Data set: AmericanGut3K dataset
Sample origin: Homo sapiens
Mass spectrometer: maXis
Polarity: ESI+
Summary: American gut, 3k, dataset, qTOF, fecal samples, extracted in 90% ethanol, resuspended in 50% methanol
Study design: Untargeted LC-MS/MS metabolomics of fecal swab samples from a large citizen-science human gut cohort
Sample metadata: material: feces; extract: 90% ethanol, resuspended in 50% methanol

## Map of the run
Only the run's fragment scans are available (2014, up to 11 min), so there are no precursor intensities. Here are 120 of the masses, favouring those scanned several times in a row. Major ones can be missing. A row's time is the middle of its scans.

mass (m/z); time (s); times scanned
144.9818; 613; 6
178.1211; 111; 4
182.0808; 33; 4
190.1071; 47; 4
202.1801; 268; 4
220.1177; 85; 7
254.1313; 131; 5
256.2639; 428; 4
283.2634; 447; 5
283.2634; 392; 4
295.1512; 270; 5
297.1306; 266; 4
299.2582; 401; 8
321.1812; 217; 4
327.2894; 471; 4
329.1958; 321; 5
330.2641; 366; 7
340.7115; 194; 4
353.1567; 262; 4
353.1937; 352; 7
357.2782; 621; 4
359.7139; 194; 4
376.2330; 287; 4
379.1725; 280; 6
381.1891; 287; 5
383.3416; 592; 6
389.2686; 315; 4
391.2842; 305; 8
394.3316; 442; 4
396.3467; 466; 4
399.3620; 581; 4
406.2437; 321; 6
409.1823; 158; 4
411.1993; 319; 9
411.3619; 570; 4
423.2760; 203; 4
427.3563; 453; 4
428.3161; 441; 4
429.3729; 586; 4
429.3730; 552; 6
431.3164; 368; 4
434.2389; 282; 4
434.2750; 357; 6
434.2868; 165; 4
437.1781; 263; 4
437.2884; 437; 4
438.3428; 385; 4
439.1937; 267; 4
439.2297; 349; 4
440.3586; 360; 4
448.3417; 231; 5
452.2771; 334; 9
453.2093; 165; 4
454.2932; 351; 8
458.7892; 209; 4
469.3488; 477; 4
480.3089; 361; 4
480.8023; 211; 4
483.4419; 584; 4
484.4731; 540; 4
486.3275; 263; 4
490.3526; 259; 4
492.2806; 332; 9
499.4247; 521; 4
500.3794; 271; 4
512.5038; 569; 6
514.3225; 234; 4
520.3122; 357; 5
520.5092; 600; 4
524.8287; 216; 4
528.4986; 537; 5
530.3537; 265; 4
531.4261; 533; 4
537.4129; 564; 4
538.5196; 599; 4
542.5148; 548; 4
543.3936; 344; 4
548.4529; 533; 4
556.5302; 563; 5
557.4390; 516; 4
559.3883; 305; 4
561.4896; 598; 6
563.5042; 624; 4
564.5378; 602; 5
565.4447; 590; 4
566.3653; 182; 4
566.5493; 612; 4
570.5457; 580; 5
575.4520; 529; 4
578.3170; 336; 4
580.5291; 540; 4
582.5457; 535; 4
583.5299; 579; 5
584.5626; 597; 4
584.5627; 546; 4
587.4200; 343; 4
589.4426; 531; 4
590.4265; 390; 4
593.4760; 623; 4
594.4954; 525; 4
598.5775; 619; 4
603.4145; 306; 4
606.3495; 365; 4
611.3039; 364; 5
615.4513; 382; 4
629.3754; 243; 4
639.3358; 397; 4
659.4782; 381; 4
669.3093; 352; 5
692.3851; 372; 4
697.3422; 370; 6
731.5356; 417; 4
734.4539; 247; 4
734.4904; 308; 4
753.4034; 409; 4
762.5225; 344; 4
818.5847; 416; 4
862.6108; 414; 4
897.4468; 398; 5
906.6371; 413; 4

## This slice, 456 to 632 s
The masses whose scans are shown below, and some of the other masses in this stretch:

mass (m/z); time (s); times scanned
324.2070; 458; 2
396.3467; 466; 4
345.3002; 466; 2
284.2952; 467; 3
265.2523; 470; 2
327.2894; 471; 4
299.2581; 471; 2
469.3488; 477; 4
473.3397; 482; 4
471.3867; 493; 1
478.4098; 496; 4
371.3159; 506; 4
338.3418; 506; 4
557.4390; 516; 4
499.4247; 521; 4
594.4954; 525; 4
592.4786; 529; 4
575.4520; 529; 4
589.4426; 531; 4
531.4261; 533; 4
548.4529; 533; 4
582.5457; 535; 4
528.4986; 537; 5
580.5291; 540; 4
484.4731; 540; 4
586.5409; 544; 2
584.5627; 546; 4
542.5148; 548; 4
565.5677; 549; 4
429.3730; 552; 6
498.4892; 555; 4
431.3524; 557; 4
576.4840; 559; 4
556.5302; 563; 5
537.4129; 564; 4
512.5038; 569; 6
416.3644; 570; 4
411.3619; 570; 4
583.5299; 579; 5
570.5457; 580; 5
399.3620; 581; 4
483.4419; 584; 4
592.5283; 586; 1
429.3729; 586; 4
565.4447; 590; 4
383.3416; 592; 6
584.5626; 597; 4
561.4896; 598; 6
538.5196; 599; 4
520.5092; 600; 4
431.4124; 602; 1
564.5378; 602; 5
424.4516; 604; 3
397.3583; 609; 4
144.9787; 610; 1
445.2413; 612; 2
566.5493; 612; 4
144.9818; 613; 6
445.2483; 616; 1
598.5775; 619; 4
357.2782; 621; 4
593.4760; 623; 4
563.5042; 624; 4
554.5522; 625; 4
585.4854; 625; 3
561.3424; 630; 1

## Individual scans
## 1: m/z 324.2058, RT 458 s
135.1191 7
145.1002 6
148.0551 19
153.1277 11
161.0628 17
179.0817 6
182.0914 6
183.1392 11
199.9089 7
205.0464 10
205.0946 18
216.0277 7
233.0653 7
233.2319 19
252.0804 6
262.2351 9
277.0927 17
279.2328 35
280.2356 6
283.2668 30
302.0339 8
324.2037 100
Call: By mass alone: 153.1277 C10H17O+, 145.1002 C11H13+.

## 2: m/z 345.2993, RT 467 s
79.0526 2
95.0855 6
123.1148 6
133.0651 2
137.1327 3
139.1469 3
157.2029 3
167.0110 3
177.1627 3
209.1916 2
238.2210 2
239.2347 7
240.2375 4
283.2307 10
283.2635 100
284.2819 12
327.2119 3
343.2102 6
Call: Ion formula probably C20H41O4+. This scan alone may not settle the call.
Candidates for C20H40O4 [M+H]+, with the chance of each: 2-(2-hydroxyethoxy)ethyl hexadecanoate, CCCCCCCCCCCCCCCC(=O)OCCOCCO, p=37%; 14-(1-hydroxyethoxy)-3,3,14-trimethylpentadecanoic acid, CC(O)OC(C)(C)CCCCCCCCCCC(C)(C)CC(=O)O, p=14%; other, p=49%
Peaks: 283.2635 C18H35O2+ (C2H6O2 lost); 95.0855 C7H11+

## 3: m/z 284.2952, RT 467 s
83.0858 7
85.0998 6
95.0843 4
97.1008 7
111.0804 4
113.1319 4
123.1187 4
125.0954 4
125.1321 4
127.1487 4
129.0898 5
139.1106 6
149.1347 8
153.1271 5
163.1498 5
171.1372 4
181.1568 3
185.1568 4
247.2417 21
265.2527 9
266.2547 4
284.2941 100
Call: C18H38NO+; most likely C18H37NO as [M+H]+. No structure assigned.

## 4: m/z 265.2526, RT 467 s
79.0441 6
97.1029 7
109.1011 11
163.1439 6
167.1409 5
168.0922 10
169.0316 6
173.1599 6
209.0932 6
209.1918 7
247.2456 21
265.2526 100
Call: Ion formula probably C18H33O+.

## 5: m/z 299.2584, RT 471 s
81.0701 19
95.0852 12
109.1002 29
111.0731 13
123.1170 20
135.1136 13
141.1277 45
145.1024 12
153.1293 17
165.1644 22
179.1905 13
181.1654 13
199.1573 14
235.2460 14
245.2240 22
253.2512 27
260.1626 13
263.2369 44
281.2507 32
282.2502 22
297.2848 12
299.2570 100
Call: Composition C18H35O3+; not identified further.

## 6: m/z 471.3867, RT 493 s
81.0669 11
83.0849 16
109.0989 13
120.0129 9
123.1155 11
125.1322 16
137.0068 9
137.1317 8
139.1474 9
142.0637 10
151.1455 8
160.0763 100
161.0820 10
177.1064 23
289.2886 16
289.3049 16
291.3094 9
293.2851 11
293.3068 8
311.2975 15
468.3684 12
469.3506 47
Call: By mass alone: 139.1474 C10H19+, 137.1317 C10H17+, 125.1322 C9H17+, 83.0849 C6H11+.

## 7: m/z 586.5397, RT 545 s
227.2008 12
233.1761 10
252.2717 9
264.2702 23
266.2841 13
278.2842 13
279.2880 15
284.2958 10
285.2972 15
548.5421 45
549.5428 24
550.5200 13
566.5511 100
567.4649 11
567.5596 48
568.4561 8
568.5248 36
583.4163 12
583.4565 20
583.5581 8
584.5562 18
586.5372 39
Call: Ion formula probably C35H72NO5+. Some main peaks are unassigned, so the spectrum may be mixed.

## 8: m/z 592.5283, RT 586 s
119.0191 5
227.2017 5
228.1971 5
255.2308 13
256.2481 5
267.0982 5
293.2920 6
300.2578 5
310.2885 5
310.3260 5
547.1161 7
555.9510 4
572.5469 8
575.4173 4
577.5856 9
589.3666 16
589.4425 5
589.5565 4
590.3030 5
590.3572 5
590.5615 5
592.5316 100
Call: Ion formula probably C37H70NO4+. This scan alone may not settle the call.

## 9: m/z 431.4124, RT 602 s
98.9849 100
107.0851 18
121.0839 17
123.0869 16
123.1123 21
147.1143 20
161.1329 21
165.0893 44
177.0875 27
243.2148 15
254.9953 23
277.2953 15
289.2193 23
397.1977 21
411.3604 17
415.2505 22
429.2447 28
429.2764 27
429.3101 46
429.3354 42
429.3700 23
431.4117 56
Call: By mass alone: 161.1329 C12H17+, 107.0851 C8H11+.

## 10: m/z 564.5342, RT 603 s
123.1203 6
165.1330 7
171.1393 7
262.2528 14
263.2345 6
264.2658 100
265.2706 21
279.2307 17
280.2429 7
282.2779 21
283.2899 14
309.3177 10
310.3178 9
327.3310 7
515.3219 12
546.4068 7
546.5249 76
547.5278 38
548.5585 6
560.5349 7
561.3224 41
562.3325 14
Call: Composition C36H70NO3+; not identified further. This scan alone may not settle the call. Some main peaks are unassigned, so the spectrum may be mixed.

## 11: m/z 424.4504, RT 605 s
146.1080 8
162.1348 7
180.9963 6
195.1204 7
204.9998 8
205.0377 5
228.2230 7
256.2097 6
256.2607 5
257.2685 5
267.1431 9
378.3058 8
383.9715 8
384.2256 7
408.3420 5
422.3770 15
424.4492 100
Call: Ion formula probably C28H58NO+. This scan alone may not settle the call.

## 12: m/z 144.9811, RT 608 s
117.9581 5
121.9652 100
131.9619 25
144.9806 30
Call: Reads as inorganic or metal-containing ion.

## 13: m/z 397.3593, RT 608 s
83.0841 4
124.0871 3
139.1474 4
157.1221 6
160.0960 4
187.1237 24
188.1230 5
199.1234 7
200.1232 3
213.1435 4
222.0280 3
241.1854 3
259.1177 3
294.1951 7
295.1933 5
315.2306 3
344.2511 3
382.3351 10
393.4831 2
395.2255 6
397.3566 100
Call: Ion formula probably C27H45N2+. This scan alone may not settle the call.

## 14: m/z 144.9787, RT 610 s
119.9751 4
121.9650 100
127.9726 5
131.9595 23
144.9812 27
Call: Reads as inorganic or metal-containing ion. This scan alone may not settle the call.

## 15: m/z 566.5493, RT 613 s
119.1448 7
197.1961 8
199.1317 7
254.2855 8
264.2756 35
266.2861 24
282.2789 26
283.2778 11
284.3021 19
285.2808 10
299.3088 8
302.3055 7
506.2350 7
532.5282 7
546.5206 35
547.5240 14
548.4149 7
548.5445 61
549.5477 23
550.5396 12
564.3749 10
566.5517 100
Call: Composition C36H72NO3+; not identified further.

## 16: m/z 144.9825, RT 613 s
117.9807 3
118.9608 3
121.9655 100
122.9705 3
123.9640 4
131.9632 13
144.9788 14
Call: Reads as inorganic or metal-containing ion.

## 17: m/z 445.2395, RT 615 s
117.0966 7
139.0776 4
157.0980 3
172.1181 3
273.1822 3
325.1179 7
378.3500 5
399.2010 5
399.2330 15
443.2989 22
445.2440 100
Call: Precursor loses CH2O2 to 399.2330. By mass alone: 172.1181 C6H14N5O+.

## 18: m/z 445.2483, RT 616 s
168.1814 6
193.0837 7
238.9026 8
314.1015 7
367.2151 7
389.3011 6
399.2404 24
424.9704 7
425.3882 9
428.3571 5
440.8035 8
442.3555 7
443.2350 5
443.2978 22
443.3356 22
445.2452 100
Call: Ion formula probably C28H33N2O3+. This scan alone may not settle the call.

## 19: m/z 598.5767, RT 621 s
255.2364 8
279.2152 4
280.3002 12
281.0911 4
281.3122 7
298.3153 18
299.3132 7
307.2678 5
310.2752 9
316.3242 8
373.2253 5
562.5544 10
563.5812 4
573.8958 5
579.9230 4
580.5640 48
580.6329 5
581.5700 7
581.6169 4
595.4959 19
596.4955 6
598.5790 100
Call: C37H76NO4+; most likely C37H75NO4 as [M+H]+. No structure assigned.

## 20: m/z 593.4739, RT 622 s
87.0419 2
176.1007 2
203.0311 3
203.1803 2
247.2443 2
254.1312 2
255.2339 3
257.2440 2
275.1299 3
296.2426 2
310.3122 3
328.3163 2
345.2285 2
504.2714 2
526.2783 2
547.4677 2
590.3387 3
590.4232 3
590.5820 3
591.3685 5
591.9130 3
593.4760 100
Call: Ion formula probably C36H65O6+. This scan alone may not settle the call.

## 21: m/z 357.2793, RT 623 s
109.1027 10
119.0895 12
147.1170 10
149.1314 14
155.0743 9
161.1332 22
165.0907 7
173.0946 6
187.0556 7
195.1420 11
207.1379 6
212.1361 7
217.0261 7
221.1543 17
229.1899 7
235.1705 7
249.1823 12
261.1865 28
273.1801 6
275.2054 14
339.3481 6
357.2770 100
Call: Ion formula probably C24H37O2+.

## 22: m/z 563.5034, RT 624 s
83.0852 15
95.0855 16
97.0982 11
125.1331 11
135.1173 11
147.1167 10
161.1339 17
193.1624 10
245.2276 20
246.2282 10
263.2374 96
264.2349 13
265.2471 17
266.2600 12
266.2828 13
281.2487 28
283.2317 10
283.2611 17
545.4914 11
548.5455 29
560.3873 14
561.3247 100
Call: Composition C36H67O4+; not identified further.

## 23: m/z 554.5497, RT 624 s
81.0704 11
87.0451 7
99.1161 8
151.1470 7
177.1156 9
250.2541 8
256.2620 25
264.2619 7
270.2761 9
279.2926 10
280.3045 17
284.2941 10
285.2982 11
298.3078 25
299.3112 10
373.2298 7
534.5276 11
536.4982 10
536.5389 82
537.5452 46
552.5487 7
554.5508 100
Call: Tentatively the lipid Cer 35:0;O2 (C35H71NO3, [M+H]+).
Peaks: 554.5508 precursor; 536.5389 C35H70NO2+ (H2O lost); 284.2941 C18H38NO+; 256.2620 C16H34NO+; 151.1470 C11H19+; 99.1161 C7H15+; 81.0704 C6H9+

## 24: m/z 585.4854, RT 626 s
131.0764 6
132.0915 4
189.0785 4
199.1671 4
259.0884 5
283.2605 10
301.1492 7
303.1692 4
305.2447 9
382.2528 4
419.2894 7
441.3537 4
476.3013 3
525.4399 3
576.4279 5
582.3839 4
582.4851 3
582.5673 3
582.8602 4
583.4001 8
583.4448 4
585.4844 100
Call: Composition C36H66NaO4+; not identified further. Another ion of the same compound would help confirm this.

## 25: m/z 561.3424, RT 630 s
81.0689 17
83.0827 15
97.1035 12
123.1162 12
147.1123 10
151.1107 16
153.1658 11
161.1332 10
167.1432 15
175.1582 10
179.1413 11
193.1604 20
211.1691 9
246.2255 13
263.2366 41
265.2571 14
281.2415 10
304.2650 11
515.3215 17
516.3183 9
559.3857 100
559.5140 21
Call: Ion formula probably C32H49O8+.

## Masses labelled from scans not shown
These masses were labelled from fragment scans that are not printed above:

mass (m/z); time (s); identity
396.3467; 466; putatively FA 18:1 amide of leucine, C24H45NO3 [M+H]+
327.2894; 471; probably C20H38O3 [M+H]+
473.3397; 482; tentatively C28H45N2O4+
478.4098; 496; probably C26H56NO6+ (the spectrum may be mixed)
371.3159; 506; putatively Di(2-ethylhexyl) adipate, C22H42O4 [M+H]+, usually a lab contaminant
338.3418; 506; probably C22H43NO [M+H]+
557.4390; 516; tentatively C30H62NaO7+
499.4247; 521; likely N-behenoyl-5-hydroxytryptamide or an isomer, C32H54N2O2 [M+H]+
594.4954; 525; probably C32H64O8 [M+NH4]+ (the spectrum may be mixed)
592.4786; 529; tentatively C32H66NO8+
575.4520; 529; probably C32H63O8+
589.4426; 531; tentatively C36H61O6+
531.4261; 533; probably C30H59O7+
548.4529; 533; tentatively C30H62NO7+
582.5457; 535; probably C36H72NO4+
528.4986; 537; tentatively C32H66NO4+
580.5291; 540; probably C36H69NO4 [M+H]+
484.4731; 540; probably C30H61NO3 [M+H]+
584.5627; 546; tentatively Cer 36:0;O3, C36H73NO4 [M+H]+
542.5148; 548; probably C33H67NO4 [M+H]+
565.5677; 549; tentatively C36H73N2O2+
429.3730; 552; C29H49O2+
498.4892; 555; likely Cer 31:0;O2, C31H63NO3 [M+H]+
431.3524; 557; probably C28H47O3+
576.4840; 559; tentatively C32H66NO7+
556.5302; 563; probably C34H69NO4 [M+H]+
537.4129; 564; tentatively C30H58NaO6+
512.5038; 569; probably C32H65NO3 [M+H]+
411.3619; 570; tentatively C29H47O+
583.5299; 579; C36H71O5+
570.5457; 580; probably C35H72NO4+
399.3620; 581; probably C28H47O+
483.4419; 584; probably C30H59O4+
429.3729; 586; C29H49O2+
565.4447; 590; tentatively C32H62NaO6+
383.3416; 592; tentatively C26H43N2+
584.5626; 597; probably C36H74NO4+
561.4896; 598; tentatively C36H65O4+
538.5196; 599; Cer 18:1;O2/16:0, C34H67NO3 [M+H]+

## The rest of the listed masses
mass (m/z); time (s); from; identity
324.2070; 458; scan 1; no label
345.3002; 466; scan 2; tentatively C20H41O4+
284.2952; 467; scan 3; probably C18H37NO [M+H]+
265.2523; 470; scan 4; tentatively C18H33O+
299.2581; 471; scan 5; probably C18H35O3+
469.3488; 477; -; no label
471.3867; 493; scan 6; no label
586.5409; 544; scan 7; tentatively C35H72NO5+ (the spectrum may be mixed)
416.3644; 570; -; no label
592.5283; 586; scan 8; tentatively C37H70NO4+
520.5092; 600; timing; probably [M+H-H2O]+ of the molecule that gives 538.5196 (Cer 18:1;O2/16:0)
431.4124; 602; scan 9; no label
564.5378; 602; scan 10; probably C36H70NO3+ (the spectrum may be mixed)
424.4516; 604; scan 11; tentatively C28H58NO+
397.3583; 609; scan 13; tentatively C27H45N2+
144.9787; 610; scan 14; probably an inorganic or metal-containing ion
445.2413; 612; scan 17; no label
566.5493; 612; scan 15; probably C36H72NO3+
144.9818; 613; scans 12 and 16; probably an inorganic or metal-containing ion
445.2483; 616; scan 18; tentatively C28H33N2O3+
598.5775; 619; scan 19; probably C37H75NO4 [M+H]+
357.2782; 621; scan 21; tentatively C24H37O2+
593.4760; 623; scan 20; tentatively C36H65O6+
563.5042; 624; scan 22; probably C36H67O4+
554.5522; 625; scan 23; tentatively Cer 35:0;O2, C35H71NO3 [M+H]+
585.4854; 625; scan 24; probably C36H66NaO4+
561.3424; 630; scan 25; tentatively C32H49O8+

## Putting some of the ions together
- At 599 s, 2 masses probably come from one molecule, Cer 18:1;O2/16:0 (C34H67NO3): 538.5196 [M+H]+ and 520.5092 [M+H-H2O]+.